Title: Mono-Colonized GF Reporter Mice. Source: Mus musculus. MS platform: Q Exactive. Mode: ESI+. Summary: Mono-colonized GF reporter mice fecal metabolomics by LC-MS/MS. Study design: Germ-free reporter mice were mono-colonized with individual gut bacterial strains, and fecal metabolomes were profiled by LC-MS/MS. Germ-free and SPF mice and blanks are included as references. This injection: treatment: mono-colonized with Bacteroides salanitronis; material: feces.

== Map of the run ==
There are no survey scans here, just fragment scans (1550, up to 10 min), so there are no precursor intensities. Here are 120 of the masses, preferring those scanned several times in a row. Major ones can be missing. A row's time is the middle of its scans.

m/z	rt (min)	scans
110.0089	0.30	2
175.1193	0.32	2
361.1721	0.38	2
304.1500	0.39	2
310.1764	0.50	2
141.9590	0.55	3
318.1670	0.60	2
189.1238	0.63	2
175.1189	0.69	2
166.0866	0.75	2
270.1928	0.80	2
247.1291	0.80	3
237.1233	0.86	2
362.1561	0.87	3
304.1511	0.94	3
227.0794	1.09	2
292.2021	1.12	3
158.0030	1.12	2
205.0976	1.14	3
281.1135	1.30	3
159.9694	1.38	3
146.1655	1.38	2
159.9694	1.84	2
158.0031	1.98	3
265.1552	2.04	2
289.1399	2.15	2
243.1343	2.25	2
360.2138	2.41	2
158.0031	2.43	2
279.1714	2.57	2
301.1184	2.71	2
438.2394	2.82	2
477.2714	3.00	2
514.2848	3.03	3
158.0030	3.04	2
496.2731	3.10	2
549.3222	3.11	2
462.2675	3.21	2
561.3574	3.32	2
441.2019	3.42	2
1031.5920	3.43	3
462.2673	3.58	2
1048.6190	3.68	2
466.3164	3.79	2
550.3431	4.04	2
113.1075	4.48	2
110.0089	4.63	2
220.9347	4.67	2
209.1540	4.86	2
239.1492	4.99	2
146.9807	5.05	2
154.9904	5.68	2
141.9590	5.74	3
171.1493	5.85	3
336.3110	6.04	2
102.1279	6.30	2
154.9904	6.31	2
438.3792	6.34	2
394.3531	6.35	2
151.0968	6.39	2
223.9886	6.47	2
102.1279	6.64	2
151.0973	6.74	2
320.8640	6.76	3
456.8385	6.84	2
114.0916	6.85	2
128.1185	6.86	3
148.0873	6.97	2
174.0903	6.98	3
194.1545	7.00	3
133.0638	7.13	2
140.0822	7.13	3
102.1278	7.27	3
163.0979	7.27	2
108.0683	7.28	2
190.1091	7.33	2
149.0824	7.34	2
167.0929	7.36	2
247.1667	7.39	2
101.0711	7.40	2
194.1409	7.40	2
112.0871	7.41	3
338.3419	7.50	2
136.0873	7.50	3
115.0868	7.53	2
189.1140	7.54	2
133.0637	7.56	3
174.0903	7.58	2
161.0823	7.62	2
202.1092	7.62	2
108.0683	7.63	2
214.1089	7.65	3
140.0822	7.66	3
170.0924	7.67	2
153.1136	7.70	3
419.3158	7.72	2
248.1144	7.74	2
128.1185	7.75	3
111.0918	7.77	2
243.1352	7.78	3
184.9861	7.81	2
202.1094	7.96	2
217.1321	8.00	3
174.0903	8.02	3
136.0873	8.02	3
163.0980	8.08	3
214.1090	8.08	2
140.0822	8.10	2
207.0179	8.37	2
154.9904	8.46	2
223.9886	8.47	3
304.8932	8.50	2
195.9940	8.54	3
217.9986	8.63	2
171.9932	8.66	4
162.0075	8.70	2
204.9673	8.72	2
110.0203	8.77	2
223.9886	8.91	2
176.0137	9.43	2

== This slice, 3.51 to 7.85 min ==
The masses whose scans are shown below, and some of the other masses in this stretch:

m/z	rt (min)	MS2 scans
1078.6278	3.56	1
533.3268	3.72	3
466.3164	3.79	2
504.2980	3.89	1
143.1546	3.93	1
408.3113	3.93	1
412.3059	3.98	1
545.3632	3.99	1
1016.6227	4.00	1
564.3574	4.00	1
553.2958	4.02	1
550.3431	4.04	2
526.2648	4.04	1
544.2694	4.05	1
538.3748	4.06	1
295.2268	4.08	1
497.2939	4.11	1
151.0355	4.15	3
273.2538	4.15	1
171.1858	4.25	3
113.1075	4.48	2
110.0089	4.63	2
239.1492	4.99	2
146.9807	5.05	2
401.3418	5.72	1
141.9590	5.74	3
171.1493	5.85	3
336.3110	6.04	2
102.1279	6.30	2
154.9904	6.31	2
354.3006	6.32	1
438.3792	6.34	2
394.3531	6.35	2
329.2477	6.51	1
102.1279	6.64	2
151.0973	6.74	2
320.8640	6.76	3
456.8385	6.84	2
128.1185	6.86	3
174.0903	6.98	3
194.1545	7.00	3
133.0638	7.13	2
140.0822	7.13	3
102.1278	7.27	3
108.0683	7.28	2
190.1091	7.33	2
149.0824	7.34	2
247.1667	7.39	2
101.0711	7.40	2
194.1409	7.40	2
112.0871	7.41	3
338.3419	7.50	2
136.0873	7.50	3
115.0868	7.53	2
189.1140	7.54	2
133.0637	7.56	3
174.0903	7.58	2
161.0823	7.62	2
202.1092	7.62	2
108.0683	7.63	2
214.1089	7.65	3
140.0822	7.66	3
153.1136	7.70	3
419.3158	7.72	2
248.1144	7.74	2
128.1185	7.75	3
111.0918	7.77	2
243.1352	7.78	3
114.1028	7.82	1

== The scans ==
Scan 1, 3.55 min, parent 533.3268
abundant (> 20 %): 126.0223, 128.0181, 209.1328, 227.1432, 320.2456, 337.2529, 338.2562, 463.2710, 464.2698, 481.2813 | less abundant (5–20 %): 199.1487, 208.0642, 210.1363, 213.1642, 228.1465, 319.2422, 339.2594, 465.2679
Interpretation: Ion formula probably C26H49N2O7S+. Confidence 0.83. Class: Steroids and steroid derivatives.
Peak formulas, by exact mass: m/z 464.2698 C22H42NO7S+ (loss of C4H7N); m/z 338.2562 C19H34N2O3+•; m/z 320.2456 C19H32N2O2+•; m/z 227.1432 C16H19O+; m/z 213.1642 C16H21+; m/z 210.1363 C11H18N2O2+•; m/z 208.0642 C7H14NO4S+; m/z 199.1487 C15H19+; m/z 126.0223 C2H8NO3S+

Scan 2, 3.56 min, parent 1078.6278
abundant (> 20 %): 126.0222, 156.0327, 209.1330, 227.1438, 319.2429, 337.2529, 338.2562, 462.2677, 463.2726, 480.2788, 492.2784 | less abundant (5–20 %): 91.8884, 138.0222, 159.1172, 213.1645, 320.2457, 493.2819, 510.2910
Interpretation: Small ions: 159.1172 C12H15+. No confident formula. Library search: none.

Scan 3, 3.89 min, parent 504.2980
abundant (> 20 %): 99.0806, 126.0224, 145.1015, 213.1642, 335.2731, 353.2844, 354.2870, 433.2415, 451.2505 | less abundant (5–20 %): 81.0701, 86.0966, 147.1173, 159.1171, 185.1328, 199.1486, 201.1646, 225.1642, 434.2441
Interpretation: Small ions: 159.1171 C12H15+, 147.1173 C11H15+, 145.1015 C11H13+, 99.0806 C6H11O+, 86.0966 C5H12N+, 81.0701 C6H9+. Possible markers: 86.0966 (leucine or isoleucine immonium). No confident formula. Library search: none.

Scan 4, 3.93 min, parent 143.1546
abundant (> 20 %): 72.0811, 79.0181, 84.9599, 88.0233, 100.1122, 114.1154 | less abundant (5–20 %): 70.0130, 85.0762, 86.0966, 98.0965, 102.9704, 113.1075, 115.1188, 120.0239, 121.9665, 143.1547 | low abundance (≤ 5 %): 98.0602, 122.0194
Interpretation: Ion C8H19N2+, likely [M+H]+ of C8H18N2; structure open. Confidence 0.81.
Peak formulas, by exact mass: m/z 143.1547 precursor; m/z 113.1075 C6H13N2+ (loss of C2H6); m/z 100.1122 C6H14N+ (loss of C2H5N); m/z 98.0965 C6H12N+ (loss of C2H7N); m/z 86.0966 C5H12N+ (loss of C3H7N); m/z 85.0762 C4H9N2+ (loss of C4H10); m/z 72.0811 C4H10N+ (loss of C4H9N)

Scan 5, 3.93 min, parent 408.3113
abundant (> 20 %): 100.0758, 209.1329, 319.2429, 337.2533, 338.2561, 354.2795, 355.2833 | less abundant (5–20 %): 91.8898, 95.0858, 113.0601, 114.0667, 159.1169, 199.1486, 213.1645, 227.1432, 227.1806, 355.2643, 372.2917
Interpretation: Tentatively CC(CCC(N)=O)C1CCC2C3C(O)CC4CC(O)CCC4(C)C3CC(O)C12C or a related isomer (C24H41NO4, [M+H]+). Confidence 0.51. Class: Steroids and steroid derivatives.
Peak formulas, by exact mass: m/z 372.2917 C24H38NO2+ (loss of 2 H2O); m/z 355.2643 C24H35O2+ (loss of 2 H2O + NH3); m/z 354.2795 C24H36NO+ (loss of 3 H2O); m/z 337.2533 C24H33O+; m/z 319.2429 C24H31+; m/z 213.1645 C16H21+; m/z 209.1329 C16H17+; m/z 199.1486 C15H19+; m/z 159.1169 C12H15+; m/z 113.0601 C6H9O2+; m/z 100.0758 C5H10NO+; m/z 95.0858 C7H11+
Structure candidates for C24H41NO4 [M+H]+, most likely first: 40% CC(CCC(N)=O)C1CCC2C3C(O)CC4CC(O)CCC4(C)C3CC(O)C12C; 60% not listed

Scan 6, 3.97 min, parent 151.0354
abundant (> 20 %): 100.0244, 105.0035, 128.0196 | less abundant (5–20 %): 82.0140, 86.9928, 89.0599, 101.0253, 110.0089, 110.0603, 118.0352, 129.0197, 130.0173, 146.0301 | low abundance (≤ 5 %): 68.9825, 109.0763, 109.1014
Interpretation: Likely magnesium adduct ion: MgC5H7N2O2+. Confidence 0.79.

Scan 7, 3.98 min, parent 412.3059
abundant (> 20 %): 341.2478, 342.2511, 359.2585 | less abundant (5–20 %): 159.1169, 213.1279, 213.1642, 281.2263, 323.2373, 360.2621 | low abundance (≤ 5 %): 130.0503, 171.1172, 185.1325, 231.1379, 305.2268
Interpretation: [M+NH4]+ of C23H38O5; best candidate, uncertain: Norcholic acid, CC(CC(=O)O)C1CCC2C3C(O)CC4CC(O)CCC4(C)C3CC(O)C12C. Confidence 0.53. Class: Steroids and steroid derivatives.
Peak formulas, by exact mass: m/z 359.2585 C23H35O3+ (loss of 2 H2O + NH3); m/z 341.2478 C23H33O2+; m/z 323.2373 C23H31O+; m/z 281.2263 C21H29+; m/z 213.1642 C16H21+; m/z 213.1279 C15H17O+; m/z 171.1172 C13H15+; m/z 159.1169 C12H15+
Structure candidates for C23H38O5 [M+NH4]+, most likely first: 53% Norcholic acid, CC(CC(=O)O)C1CCC2C3C(O)CC4CC(O)CCC4(C)C3CC(O)C12C; 8% CC(CCC(=O)O)C1CCC2C1C(O)CC1C2C(O)CC2CC(O)CCC21C; 5% CC(CCC(=O)O)C1CCC2C3C(O)CC4CC(O)CCC4C3CC(O)C12C; 4% Noravicholic acid, CC(CC(=O)O)C1C(O)CC2C3C(O)CC4CC(O)CCC4(C)C3CCC21C; 4% CC(CCC(=O)O)C1C(O)CC2C1CCC1C2C(O)CC2CC(O)CCC21C; 26% not listed

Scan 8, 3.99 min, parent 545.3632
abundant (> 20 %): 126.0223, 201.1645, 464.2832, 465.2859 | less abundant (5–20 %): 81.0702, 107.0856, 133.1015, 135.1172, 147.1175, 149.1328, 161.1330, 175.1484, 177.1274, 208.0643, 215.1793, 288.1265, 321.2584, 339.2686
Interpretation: Ion C28H53N2O6S+, likely [M+NH4]+ of C28H49NO6S; structure open. Confidence 0.89. Class: Steroids and steroid derivatives.
Peak formulas, by exact mass: m/z 464.2832 C26H42NO4S+; m/z 321.2584 C16H37N2O2S+; m/z 288.1265 C13H22NO4S+; m/z 215.1793 C16H23+; m/z 208.0643 C7H14NO4S+; m/z 201.1645 C15H21+; m/z 177.1274 C12H17O+; m/z 175.1484 C13H19+; m/z 161.1330 C12H17+; m/z 149.1328 C11H17+; m/z 147.1175 C11H15+; m/z 135.1172 C10H15+; m/z 133.1015 C10H13+; m/z 126.0223 C2H8NO3S+; m/z 107.0856 C8H11+; m/z 81.0702 C6H9+
Structure candidates for C28H49NO6S [M+NH4]+, most likely first: 7% CCOC1CCC2(C)C(C1)CC(O)C1C2CCC2(C)C(C(C)CCC(=O)NCCS(=O)(=O)O)CCC12; 6% CCOC1CC2CC(O)CCC2(C)C2CCC3(C)C(C(C)CCC(=O)NCCS(=O)(=O)O)CCC3C12; 5% CCOS(=O)(=O)CCNC(=O)CCC(C)C1CCC2C3C(O)CC4CC(O)CCC4(C)C3CCC12C; 3% COC1CCC2(C)C(C1)CC(OC)C1C2CCC2(C)C(C(C)CCC(=O)NCCS(=O)(=O)O)CCC12; 79% not listed

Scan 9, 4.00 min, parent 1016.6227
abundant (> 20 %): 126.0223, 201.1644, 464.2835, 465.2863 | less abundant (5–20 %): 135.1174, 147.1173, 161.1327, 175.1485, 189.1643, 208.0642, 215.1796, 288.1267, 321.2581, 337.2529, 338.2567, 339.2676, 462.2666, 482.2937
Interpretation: Small ions: 161.1327 C12H17+, 147.1173 C11H15+, 135.1174 C10H15+. No confident formula. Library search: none.

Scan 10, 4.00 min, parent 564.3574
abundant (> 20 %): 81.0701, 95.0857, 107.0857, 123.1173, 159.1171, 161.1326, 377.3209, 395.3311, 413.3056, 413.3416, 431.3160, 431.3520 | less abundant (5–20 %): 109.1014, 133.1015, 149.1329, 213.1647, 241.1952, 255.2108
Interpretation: Ion C28H54NO8S+, likely [M+NH4]+ of C28H50O8S; structure open. Confidence 0.83. Class: Steroids and steroid derivatives.
Peak formulas, by exact mass: m/z 431.3160 C27H43O4+; m/z 413.3056 C27H41O3+; m/z 255.2108 C19H27+; m/z 241.1952 C18H25+; m/z 213.1647 C16H21+; m/z 161.1326 C12H17+; m/z 159.1171 C12H15+; m/z 149.1329 C11H17+; m/z 133.1015 C10H13+; m/z 123.1173 C9H15+; m/z 109.1014 C8H13+; m/z 107.0857 C8H11+; m/z 95.0857 C7H11+; m/z 81.0701 C6H9+
Structure candidates for C28H50O8S [M+NH4]+, most likely first: 13% CC(CCC(C)(O)C(C)(C)OS(=O)(=O)O)C1CCC2C3C(O)CC4CC(O)CCC4(C)C3CC(O)C12C (in silico); 87% not listed

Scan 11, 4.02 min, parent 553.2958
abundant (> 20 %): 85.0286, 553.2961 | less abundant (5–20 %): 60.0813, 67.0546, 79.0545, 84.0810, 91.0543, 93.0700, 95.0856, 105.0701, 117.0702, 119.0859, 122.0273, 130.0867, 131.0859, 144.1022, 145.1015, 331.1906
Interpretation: Small ions: 145.1015 C11H13+, 144.1022 C7H14NO2+, 131.0859 C10H11+, 130.0867 C6H12NO2+, 119.0859 C9H11+, 117.0702 C9H9+, 105.0701 C8H9+, 95.0856 C7H11+, 93.0700 C7H9+, 91.0543 C7H7+, 85.0286 C4H5O2+, 84.0810 C5H10N+, 79.0545 C6H7+, 67.0546 C5H7+, 60.0813 C3H10N+. Possible markers: 85.0286 (the acylcarnitine marker). Formula candidates: C28H45N2O7S+ 0.11. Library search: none.

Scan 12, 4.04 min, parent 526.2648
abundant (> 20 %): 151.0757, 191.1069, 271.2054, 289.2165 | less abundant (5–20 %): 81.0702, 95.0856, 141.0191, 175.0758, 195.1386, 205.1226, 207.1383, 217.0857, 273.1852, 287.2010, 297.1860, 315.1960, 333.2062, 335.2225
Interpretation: Ion C26H40NO10+, likely [M+NH4]+ of C26H36O10; structure open. Confidence 0.89.
Peak formulas, by exact mass: m/z 335.2225 C20H31O4+ (loss of C6H9NO6); m/z 333.2062 C20H29O4+ (loss of C6H11NO6); m/z 315.1960 C20H27O3+; m/z 297.1860 C20H25O2+; m/z 289.2165 C19H29O2+; m/z 287.2010 C19H27O2+; m/z 273.1852 C18H25O2+; m/z 271.2054 C19H27O+; m/z 217.0857 C13H13O3+; m/z 207.1383 C13H19O2+; m/z 205.1226 C13H17O2+; m/z 195.1386 C12H19O2+; m/z 191.1069 C12H15O2+; m/z 175.0758 C11H11O2+; m/z 151.0757 C9H11O2+; m/z 141.0191 C6H5O4+; m/z 95.0856 C7H11+; m/z 81.0702 C6H9+

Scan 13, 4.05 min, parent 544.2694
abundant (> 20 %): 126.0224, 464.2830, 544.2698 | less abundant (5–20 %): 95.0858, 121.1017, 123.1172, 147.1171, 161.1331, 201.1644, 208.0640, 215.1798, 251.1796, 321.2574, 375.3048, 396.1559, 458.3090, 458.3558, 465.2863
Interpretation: Small ions: 161.1331 C12H17+, 147.1171 C11H15+, 123.1172 C9H15+, 121.1017 C9H13+, 95.0858 C7H11+. No confident formula. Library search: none.

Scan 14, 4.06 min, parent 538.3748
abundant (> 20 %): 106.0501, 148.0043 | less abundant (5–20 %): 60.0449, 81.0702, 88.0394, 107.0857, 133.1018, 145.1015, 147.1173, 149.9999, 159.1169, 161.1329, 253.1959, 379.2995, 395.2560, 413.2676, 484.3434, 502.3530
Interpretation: Ion formula probably C30H52NO7+.

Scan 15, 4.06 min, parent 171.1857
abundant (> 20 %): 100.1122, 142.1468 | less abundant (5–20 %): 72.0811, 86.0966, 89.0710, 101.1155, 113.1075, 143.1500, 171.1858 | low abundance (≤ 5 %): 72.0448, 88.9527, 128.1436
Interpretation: Ion C10H23N2+, likely [M+H]+ of C10H22N2; structure open. Confidence 0.89.
Peak formulas, by exact mass: m/z 171.1858 precursor; m/z 128.1436 C8H18N+ (loss of C2H5N); m/z 113.1075 C6H13N2+ (loss of C4H10); m/z 100.1122 C6H14N+ (loss of C4H9N); m/z 86.0966 C5H12N+ (loss of C5H11N); m/z 72.0811 C4H10N+ (loss of C6H13N)
Structure candidates for C10H22N2 [M+H]+, most likely first: 17% N,N,N',N'-tetraethylethene-1,2-diamine, CCN(C=CN(CC)CC)CC; 83% not listed

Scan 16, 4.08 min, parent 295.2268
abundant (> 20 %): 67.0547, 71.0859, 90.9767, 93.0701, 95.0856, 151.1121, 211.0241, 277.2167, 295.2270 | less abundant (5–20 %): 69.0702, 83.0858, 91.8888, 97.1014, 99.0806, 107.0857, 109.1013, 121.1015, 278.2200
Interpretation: Ion C18H31O3+, likely [M+H]+ of C18H30O3; structure open. Confidence 0.85.
Peak formulas, by exact mass: m/z 295.2270 precursor; m/z 277.2167 C18H29O2+ (loss of H2O); m/z 151.1121 C10H15O+ (loss of C8H16O2); m/z 121.1015 C9H13+ (loss of C9H18O3); m/z 109.1013 C8H13+ (loss of C10H18O3); m/z 107.0857 C8H11+ (loss of C10H20O3); m/z 99.0806 C6H11O+ (loss of C12H20O2); m/z 97.1014 C7H13+ (loss of C11H18O3); m/z 95.0856 C7H11+; m/z 93.0701 C7H9+; m/z 83.0858 C6H11+; m/z 71.0859 C5H11+; m/z 69.0702 C5H9+; m/z 67.0547 C5H7+

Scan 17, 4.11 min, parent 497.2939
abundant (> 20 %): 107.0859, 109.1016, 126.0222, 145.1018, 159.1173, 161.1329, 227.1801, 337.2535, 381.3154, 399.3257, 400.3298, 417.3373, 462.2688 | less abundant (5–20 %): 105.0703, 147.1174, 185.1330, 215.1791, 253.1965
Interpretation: Mass differences fit SO3 to 417.3373. Small ions: 161.1329 C12H17+, 159.1173 C12H15+, 147.1174 C11H15+, 145.1018 C11H13+, 109.1016 C8H13+, 107.0859 C8H11+, 105.0703 C8H9+. No confident formula. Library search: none.

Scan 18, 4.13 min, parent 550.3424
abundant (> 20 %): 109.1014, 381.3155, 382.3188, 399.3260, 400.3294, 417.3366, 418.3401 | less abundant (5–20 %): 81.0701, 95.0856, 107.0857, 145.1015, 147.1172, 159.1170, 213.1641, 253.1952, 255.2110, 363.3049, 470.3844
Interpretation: Ion C27H52NO8S+, likely [M+NH4]+ of C27H48O8S; structure open.

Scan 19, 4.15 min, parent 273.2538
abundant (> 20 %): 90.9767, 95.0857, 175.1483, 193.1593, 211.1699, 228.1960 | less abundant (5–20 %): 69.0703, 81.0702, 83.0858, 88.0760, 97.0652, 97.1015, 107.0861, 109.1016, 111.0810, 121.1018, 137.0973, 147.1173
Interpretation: Mass differences fit C2H7N to 228.1960. Small ions: 109.1016 C8H13+, 97.1015 C7H13+, 95.0857 C7H11+, 88.0760 C4H10NO+, 83.0858 C6H11+, 81.0702 C6H9+, 69.0703 C5H9+. Formula candidates: C15H33N2O2+ 0.16. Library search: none.

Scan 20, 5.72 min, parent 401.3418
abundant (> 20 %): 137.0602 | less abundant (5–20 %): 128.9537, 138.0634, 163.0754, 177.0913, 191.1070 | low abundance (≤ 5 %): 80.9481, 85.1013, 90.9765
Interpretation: Ion formula C27H45O2+; adduct and structure open. Confidence 0.99. Class: Prenol lipids.
Peak formulas, by exact mass: m/z 191.1070 C12H15O2+; m/z 177.0913 C11H13O2+; m/z 163.0754 C10H11O2+; m/z 137.0602 C8H9O2+

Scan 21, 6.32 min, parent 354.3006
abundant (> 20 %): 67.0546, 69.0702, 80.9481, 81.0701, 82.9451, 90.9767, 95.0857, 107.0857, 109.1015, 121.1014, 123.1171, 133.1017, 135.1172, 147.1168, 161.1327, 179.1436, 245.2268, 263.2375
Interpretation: Ion C21H40NO3+, likely [M+NH4]+ of C21H36O3; structure open. Confidence 0.91.
Peak formulas, by exact mass: m/z 263.2375 C18H31O+ (loss of C3H9NO2); m/z 245.2268 C18H29+; m/z 179.1436 C12H19O+ (loss of C9H21NO2); m/z 161.1327 C12H17+; m/z 147.1168 C11H15+; m/z 135.1172 C10H15+; m/z 133.1017 C10H13+; m/z 123.1171 C9H15+; m/z 121.1014 C9H13+; m/z 109.1015 C8H13+; m/z 107.0857 C8H11+; m/z 95.0857 C7H11+; m/z 81.0701 C6H9+; m/z 69.0702 C5H9+; m/z 67.0546 C5H7+
Structure candidates for C21H36O3 [M+NH4]+, most likely first: 20% oxiran-2-ylmethyl (9Z,12Z)-octadeca-9,12-dienoate, CCCCCC=CCC=CCCCCCCCC(=O)OCC1CO1; 3% 2-oxopropyl (9Z,12Z)-octadeca-9,12-dienoate, CCCCCC=CCC=CCCCCCCCC(=O)OCC(C)=O; 77% not listed

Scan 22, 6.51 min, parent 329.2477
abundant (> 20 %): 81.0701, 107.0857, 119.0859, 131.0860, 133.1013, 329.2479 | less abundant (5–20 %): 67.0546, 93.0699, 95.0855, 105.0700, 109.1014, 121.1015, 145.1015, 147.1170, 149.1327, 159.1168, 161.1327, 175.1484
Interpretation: Ion formula C22H33O2+; adduct and structure open. Confidence 1.00.
Peak formulas, by exact mass: m/z 329.2479 precursor; m/z 175.1484 C13H19+ (loss of C9H14O2); m/z 161.1327 C12H17+ (loss of C10H16O2); m/z 159.1168 C12H15+ (loss of C10H18O2); m/z 149.1327 C11H17+ (loss of C11H16O2); m/z 147.1170 C11H15+ (loss of C11H18O2); m/z 145.1015 C11H13+ (loss of C11H20O2); m/z 133.1013 C10H13+ (loss of C12H20O2); m/z 131.0860 C10H11+ (loss of C12H22O2); m/z 121.1015 C9H13+; m/z 119.0859 C9H11+; m/z 109.1014 C8H13+; m/z 107.0857 C8H11+; m/z 105.0700 C8H9+; m/z 95.0855 C7H11+; m/z 93.0699 C7H9+; m/z 81.0701 C6H9+; m/z 67.0546 C5H7+

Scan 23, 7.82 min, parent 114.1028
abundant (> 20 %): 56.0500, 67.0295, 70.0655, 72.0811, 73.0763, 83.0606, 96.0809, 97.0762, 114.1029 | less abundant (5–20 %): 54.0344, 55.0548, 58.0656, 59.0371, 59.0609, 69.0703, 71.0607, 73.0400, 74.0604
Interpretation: Ion formula C5H12N3+; adduct and structure open. Confidence 1.00.
Peak formulas, by exact mass: m/z 114.1029 precursor; m/z 97.0762 C5H9N2+ (loss of NH3); m/z 83.0606 C4H7N2+ (loss of CH5N); m/z 73.0763 C3H9N2+ (loss of C2H3N); m/z 72.0811 C4H10N+ (loss of CH2N2); m/z 71.0607 C3H7N2+ (loss of C2H5N); m/z 70.0655 C4H8N+ (loss of CH4N2); m/z 59.0609 C2H7N2+ (loss of C3H5N); m/z 58.0656 C3H8N+ (loss of C2H4N2); m/z 56.0500 C3H6N+ (loss of C2H6N2); m/z 55.0548 C4H7+ (loss of CH5N3); m/z 54.0344 C3H4N+ (loss of C2H8N2)

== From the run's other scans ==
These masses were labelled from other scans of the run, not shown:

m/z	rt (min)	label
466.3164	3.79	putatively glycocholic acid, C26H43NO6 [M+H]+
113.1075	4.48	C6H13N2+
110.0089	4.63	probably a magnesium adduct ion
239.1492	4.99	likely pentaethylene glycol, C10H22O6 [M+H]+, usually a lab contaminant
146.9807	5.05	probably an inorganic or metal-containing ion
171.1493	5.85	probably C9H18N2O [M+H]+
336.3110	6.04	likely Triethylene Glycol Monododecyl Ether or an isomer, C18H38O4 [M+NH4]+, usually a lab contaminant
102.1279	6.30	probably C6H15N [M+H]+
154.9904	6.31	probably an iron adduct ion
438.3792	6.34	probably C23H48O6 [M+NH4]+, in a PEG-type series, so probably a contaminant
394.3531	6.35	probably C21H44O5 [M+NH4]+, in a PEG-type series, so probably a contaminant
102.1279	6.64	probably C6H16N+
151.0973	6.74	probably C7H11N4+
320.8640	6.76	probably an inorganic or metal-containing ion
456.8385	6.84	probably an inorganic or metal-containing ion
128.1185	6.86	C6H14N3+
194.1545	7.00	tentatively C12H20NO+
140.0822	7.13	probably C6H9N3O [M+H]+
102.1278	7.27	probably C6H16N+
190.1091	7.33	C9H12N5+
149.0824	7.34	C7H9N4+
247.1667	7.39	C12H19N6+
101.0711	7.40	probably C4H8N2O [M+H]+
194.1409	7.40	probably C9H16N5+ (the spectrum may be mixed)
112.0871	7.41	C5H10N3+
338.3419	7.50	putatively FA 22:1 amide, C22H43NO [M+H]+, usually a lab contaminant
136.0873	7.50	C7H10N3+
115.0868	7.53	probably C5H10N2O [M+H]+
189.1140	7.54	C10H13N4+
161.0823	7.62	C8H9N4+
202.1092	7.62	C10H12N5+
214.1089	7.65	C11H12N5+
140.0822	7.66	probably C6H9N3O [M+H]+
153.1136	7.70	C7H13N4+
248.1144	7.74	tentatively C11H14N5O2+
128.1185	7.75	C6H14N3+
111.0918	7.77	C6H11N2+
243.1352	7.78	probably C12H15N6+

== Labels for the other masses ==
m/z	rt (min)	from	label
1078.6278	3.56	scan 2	not assigned
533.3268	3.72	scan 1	tentatively C26H49N2O7S+
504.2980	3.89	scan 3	not assigned
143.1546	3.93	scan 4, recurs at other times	probably C8H18N2 [M+H]+ (perhaps background, or a peak's tail)
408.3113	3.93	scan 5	tentatively CC(CCC(N)=O)C1CCC2C3C(O)CC4CC(O)CCC4(C)C3CC(O)C12C or an isomer, C24H41NO4 [M+H]+
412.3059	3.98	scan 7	tentatively Norcholic acid, C23H38O5 [M+NH4]+
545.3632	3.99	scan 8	probably C28H49NO6S [M+NH4]+
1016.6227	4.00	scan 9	not assigned
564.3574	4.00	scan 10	probably C28H50O8S [M+NH4]+
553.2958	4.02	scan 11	not assigned
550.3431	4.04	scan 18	probably C27H48O8S [M+NH4]+
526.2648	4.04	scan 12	probably C26H36O10 [M+NH4]+
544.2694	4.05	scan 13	not assigned
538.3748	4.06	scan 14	tentatively C30H52NO7+
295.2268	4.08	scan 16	probably C18H30O3 [M+H]+
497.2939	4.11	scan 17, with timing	probably [M+H-2H2O]+ of the molecule that gives 550.3431 (C27H48O8S)
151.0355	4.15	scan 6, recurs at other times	probably a magnesium adduct ion (perhaps background, or a peak's tail)
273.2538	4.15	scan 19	not assigned
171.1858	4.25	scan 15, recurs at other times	probably C10H22N2 [M+H]+ (perhaps background, or a peak's tail)
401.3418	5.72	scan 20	C27H45O2+
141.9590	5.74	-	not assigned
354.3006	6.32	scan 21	probably C21H36O3 [M+NH4]+
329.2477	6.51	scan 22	C22H33O2+
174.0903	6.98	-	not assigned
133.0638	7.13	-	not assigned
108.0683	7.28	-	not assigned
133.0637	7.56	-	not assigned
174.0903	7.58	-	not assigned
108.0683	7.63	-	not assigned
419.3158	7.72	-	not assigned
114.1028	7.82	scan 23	C5H12N3+

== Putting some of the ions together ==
- At 4.04 min, 2 masses probably come from one molecule, C27H48O8S: 550.3431 [M+NH4]+ and 497.2939 [M+H-2H2O]+.